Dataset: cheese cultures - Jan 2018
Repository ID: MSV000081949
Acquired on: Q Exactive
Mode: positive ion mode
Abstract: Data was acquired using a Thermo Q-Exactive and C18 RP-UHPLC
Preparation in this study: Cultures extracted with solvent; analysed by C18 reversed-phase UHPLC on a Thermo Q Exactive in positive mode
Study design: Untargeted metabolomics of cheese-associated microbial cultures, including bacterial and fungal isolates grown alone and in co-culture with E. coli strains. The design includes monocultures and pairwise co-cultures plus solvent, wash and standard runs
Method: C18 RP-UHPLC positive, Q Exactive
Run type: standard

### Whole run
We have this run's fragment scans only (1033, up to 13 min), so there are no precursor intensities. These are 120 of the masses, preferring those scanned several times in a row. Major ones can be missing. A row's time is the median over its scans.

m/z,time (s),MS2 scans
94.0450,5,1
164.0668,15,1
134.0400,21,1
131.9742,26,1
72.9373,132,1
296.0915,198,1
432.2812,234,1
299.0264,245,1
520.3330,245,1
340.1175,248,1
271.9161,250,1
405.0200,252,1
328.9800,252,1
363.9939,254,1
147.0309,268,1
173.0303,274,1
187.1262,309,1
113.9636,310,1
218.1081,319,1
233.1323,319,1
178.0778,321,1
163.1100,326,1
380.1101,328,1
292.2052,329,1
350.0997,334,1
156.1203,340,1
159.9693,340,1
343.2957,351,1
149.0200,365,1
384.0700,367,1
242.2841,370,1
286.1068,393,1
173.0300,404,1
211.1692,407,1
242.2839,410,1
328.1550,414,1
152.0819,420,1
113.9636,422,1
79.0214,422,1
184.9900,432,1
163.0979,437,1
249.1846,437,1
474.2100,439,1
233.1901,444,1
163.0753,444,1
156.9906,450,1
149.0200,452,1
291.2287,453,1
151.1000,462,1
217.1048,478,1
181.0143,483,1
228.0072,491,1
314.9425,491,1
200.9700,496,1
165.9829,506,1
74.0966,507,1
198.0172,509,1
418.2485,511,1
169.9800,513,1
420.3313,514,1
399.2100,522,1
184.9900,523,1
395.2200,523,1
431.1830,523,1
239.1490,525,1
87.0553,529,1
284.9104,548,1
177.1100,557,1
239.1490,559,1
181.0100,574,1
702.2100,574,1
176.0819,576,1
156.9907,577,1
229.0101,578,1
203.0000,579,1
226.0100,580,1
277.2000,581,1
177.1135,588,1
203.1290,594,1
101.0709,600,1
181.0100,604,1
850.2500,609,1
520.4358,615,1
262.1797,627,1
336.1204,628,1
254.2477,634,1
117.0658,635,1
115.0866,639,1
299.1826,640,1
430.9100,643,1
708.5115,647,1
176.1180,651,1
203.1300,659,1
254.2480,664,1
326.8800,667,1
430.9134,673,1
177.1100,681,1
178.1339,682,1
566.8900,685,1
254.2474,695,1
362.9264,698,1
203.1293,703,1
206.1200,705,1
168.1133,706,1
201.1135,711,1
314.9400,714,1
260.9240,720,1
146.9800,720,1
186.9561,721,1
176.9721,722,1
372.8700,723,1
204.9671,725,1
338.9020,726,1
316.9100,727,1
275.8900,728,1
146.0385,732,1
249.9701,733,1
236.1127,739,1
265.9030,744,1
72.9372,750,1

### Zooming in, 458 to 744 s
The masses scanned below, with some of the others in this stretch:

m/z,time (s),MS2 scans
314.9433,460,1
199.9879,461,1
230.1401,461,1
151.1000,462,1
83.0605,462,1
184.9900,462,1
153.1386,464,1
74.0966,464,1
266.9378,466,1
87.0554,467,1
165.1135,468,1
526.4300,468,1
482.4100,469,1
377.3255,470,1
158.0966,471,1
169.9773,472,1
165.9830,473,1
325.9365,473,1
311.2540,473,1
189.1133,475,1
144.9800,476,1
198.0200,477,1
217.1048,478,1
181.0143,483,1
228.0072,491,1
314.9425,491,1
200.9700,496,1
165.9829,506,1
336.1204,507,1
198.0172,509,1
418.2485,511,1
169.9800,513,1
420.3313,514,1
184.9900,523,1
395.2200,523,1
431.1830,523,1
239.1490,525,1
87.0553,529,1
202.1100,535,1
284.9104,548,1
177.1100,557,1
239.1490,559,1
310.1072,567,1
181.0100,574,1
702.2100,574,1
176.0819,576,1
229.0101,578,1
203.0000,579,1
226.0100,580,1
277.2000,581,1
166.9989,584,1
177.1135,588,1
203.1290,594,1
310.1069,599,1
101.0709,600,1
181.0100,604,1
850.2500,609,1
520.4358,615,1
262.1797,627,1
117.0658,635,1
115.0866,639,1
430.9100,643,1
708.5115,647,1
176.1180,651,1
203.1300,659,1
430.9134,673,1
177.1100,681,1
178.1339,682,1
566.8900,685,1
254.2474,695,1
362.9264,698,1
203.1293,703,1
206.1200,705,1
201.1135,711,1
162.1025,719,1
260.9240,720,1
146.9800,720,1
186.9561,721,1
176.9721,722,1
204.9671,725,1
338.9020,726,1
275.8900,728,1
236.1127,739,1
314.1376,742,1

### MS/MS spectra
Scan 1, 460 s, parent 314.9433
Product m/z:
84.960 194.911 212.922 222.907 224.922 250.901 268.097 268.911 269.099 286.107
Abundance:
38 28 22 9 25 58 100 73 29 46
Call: Reads as inorganic or metal-containing ion. Confidence 0.80.

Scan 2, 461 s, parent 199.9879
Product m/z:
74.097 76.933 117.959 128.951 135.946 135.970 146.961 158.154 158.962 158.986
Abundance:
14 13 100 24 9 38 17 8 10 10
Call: Reads as inorganic or metal-containing ion. Confidence 0.80.

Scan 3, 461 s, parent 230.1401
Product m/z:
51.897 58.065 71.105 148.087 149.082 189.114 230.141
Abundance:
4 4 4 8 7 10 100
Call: Best ion formula, uncertain: C12H16N5+. Confidence 0.68.
Peak assignments: 58.065: C3H8N+ | 148.087: C8H10N3+ (C4H6N2 lost) | 149.082: C7H9N4+ (C5H7N lost) | 189.114: C10H13N4+ (C2H3N lost) | 230.141: C12H16N5+ precursor

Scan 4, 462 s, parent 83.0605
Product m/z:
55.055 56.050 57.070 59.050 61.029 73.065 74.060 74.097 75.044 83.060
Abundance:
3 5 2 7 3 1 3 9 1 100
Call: Best ion formula, uncertain: C4H7N2+.

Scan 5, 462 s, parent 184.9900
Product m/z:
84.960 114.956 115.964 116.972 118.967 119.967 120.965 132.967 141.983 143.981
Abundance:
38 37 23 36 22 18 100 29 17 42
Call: Reads as inorganic or metal-containing ion. Confidence 0.80.

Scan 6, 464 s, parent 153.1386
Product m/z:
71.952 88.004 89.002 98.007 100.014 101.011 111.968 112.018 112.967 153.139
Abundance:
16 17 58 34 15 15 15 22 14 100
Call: Best ion formula, uncertain: C9H17N2+. This ion alone may not settle the call. Some main peaks are unassigned, so the spectrum may be mixed.

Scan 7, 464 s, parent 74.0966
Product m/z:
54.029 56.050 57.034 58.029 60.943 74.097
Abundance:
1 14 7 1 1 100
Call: The ion is C4H12N+. A better scan would help confirm this.

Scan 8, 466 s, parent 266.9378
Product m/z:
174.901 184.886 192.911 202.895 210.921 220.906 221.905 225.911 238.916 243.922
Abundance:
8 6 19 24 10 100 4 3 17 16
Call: Reads as inorganic or metal-containing ion. Confidence 0.80.

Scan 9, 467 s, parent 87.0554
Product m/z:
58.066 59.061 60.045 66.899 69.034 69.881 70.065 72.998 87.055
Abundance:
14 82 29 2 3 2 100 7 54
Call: Likely formula C3H6N2O ([M+H]+, ion C3H7N2O+).

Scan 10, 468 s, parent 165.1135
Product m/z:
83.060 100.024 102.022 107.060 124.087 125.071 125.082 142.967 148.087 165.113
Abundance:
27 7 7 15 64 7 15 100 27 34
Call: The ion is C8H13N4+. Confidence 0.91.
Peak assignments: 83.060: C4H7N2+ (C4H6N2 lost) | 107.060: C6H7N2+ (C2H6N2 lost) | 124.087: C6H10N3+ (C2H3N lost) | 125.082: C5H9N4+ (C3H4 lost) | 148.087: C8H10N3+ (NH3 lost) | 165.113: C8H13N4+ precursor

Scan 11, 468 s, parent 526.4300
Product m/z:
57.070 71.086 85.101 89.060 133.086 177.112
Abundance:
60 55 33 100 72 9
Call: [M+NH4]+ of C27H56O8; a weak lead is CCCCCCCCCCCCCOCCOCCOCCOCCOCCOCCOCCO or something close to it. Confidence 0.70. Class: Organooxygen compounds.
Peak assignments: 57.070: C4H9+ | 71.086: C5H11+ | 85.101: C6H13+

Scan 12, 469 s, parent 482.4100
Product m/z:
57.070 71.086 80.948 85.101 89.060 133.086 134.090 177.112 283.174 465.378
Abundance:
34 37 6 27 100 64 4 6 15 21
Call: Not annotated.

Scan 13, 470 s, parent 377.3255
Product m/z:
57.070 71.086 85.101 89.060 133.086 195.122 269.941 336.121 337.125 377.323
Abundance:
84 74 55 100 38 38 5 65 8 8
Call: [M+H]+ of C21H44O5; a weak lead is 2-[2-[2-(2-tridecoxyethoxy)ethoxy]ethoxy]ethanol, CCCCCCCCCCCCCOCCOCCOCCOCCO or something close to it. Confidence 0.56.
Peak assignments: 57.070: C4H9+ | 71.086: C5H11+ | 85.101: C6H13+ | 195.122: C8H19O5+ | 377.323: C21H45O5+ precursor

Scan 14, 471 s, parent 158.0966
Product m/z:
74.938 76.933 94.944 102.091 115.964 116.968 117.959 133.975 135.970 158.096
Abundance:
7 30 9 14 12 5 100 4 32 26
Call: Reads as inorganic or metal-containing ion. Confidence 0.80.

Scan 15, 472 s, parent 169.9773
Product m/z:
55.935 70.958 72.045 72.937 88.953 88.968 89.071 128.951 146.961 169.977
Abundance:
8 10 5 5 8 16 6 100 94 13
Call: Reads as inorganic or metal-containing ion. Confidence 0.80.

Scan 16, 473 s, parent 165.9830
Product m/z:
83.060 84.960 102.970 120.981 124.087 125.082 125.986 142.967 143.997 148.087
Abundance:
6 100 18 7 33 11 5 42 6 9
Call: Reads as inorganic or metal-containing ion. Confidence 0.80.

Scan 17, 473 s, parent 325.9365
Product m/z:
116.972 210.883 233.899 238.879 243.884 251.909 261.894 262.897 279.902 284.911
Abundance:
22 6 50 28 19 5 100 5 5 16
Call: Reads as inorganic or metal-containing ion. Confidence 0.80.

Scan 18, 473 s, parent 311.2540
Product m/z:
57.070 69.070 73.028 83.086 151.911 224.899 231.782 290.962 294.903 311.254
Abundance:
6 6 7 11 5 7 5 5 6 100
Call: Best ion formula, uncertain: C17H36NaO3+. This ion alone may not settle the call.

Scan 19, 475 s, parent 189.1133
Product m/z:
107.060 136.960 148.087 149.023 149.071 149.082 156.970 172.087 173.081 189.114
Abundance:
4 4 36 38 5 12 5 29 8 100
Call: The ion is C10H13N4+. Confidence 0.99.
Peak assignments: 107.060: C6H7N2+ (C4H6N2 lost) | 148.087: C8H10N3+ (C2H3N lost) | 149.082: C7H9N4+ (C3H4 lost) | 172.087: C10H10N3+ (NH3 lost) | 173.081: C9H9N4+ (CH4 lost) | 189.114: C10H13N4+ precursor

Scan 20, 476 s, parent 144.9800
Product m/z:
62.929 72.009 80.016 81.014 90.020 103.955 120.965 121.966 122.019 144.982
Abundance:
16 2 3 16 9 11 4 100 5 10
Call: Reads as inorganic or metal-containing ion. A better scan would help confirm this. Confidence 0.78.

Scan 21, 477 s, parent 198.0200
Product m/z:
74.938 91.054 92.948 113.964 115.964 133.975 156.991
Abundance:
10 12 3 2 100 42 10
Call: Reads as inorganic or metal-containing ion. Confidence 0.80.

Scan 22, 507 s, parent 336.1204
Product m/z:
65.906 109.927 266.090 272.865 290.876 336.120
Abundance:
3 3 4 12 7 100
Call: The ion is C18H19NNaO4+. This ion alone may not settle the call.

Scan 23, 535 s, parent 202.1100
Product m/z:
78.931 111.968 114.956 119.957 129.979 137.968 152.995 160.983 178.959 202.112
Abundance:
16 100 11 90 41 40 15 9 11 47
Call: Best ion formula, uncertain: C10H12N5+. The call may need more than this one scan. Some main peaks are unassigned, so the spectrum may be mixed.

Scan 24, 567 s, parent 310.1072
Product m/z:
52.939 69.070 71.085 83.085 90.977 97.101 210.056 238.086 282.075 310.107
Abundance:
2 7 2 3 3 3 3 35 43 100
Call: Best ion formula, uncertain: C18H16NO4+. Confidence 0.54.
Peak assignments: 69.070: C5H9+ | 238.086: C15H12NO2+ (C3H4O2 lost) | 282.075: C16H12NO4+ (C2H4 lost) | 310.107: C18H16NO4+ precursor

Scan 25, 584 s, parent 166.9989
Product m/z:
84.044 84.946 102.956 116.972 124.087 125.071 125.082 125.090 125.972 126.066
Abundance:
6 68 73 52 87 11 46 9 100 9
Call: Reads as inorganic or metal-containing ion. Confidence 0.80.

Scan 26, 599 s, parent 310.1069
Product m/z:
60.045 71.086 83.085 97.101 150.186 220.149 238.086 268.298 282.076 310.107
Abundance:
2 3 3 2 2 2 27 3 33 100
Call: The ion is C18H16NO4+. Confidence 0.98.
Possible structures for C18H15NO4 [M+H]+ (probability): ethyl 4-(1,3-dioxo-4H-isoquinolin-2-yl)benzoate, CCOC(=O)c1ccc(N2C(=O)Cc3ccccc3C2=O)cc1 0.08 | ethyl 2-(4-hydroxyphenyl)-4-oxoquinoline-1-carboxylate, CCOC(=O)n1c(-c2ccc(O)cc2)cc(=O)c2ccccc21 0.03 | ethyl N-(2-oxo-3-phenylchromen-7-yl)carbamate, CCOC(=O)Nc1ccc2cc(-c3ccccc3)c(=O)oc2c1 0.03 | none of these 0.86
Peak assignments: 60.045: C2H6NO+ | 238.086: C15H12NO2+ (C3H4O2 lost) | 282.076: C16H12NO4+ (C2H4 lost) | 310.107: C18H16NO4+ precursor

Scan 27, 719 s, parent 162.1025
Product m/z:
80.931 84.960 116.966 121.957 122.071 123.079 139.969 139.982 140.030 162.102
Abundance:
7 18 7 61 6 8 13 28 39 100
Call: Best ion formula, uncertain: C9H12N3+. This ion alone may not settle the call. Some main peaks are unassigned, so the spectrum may be mixed.

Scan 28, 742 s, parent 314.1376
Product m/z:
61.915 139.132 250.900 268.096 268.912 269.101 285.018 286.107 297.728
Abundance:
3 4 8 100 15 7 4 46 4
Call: [M+H]+ of C18H19NO4; probably Coumarin 314, CCOC(=O)c1cc2cc3c4c(c2oc1=O)CCCN4CCC3 or a near isomer. Confidence 0.87.
Possible structures for C18H19NO4 [M+H]+ (probability): Coumarin 314, CCOC(=O)c1cc2cc3c4c(c2oc1=O)CCCN4CCC3 0.42 | none of these 0.58
Peak assignments: 268.096: C16H14NO3+ (C2H6O lost) | 286.107: C16H16NO4+ (C2H4 lost)

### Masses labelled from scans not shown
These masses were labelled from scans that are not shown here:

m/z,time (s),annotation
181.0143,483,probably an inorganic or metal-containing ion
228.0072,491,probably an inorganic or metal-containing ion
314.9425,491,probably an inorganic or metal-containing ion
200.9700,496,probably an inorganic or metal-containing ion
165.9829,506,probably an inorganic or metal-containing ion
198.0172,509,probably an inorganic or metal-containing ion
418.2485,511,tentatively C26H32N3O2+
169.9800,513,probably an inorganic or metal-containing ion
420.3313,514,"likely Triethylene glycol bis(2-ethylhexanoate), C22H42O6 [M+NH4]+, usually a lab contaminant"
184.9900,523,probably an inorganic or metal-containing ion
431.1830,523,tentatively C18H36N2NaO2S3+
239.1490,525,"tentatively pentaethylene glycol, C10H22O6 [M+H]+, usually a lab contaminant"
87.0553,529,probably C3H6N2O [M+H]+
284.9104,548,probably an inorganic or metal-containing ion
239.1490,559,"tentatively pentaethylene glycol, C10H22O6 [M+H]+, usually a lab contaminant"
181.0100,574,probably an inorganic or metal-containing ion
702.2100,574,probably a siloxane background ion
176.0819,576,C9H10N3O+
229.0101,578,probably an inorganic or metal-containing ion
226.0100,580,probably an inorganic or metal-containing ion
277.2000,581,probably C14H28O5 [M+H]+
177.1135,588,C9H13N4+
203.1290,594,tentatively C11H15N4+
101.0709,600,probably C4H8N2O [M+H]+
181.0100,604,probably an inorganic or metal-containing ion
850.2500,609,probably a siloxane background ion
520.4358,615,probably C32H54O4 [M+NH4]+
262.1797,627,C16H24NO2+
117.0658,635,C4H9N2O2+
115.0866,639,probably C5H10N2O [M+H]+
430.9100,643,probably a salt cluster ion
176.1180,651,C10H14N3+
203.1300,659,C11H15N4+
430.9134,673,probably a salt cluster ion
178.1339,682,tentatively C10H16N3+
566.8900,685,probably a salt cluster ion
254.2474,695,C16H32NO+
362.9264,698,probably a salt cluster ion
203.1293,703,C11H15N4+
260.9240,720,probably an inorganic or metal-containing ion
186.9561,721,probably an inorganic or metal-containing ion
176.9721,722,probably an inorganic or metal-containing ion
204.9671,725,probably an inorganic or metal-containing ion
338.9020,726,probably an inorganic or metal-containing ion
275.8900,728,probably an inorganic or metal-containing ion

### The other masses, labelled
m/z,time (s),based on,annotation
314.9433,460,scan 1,probably an inorganic or metal-containing ion
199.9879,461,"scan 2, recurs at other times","probably an inorganic or metal-containing ion (perhaps background, or a peak's tail)"
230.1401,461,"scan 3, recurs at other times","tentatively C12H16N5+ (perhaps background, or a peak's tail)"
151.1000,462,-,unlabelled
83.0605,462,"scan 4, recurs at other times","tentatively C4H7N2+ (perhaps background, or a peak's tail)"
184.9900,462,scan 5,probably an inorganic or metal-containing ion
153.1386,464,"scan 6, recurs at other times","tentatively C9H17N2+ (the spectrum may be mixed) (perhaps background, or a peak's tail)"
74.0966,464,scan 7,probably C4H12N+
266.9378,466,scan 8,probably an inorganic or metal-containing ion
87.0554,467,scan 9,probably C3H6N2O [M+H]+
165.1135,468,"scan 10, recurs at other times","C8H13N4+ (perhaps background, or a peak's tail)"
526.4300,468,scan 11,"tentatively CCCCCCCCCCCCCOCCOCCOCCOCCOCCOCCOCCO or an isomer, C27H56O8 [M+NH4]+, usually a lab contaminant"
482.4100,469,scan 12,unlabelled
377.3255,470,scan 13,"tentatively 2-[2-[2-(2-tridecoxyethoxy)ethoxy]ethoxy]ethanol or an isomer, C21H44O5 [M+H]+, usually a lab contaminant"
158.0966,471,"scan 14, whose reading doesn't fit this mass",unlabelled
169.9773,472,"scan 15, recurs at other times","probably an inorganic or metal-containing ion (perhaps background, or a peak's tail)"
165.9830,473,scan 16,probably an inorganic or metal-containing ion
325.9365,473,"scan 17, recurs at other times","probably an inorganic or metal-containing ion (perhaps background, or a peak's tail)"
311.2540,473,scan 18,tentatively C17H36NaO3+
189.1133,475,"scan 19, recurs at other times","C10H13N4+ (perhaps background, or a peak's tail)"
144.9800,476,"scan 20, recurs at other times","probably an inorganic or metal-containing ion (perhaps background, or a peak's tail)"
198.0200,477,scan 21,probably an inorganic or metal-containing ion
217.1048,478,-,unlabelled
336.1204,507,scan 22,probably C18H19NNaO4+
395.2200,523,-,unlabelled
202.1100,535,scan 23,tentatively C10H12N5+ (the spectrum may be mixed)
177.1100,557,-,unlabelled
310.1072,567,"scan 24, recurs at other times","tentatively C18H16NO4+ (perhaps background, or a peak's tail)"
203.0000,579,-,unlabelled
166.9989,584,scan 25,probably an inorganic or metal-containing ion
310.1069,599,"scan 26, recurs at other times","C18H16NO4+ (perhaps background, or a peak's tail)"
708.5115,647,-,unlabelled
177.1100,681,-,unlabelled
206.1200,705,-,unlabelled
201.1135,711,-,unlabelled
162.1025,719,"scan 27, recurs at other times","tentatively C9H12N3+ (the spectrum may be mixed) (perhaps background, or a peak's tail)"
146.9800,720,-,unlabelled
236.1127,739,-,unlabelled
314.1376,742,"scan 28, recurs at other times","likely Coumarin 314 or an isomer, C18H19NO4 [M+H]+, usually a lab contaminant (perhaps background, or a peak's tail)"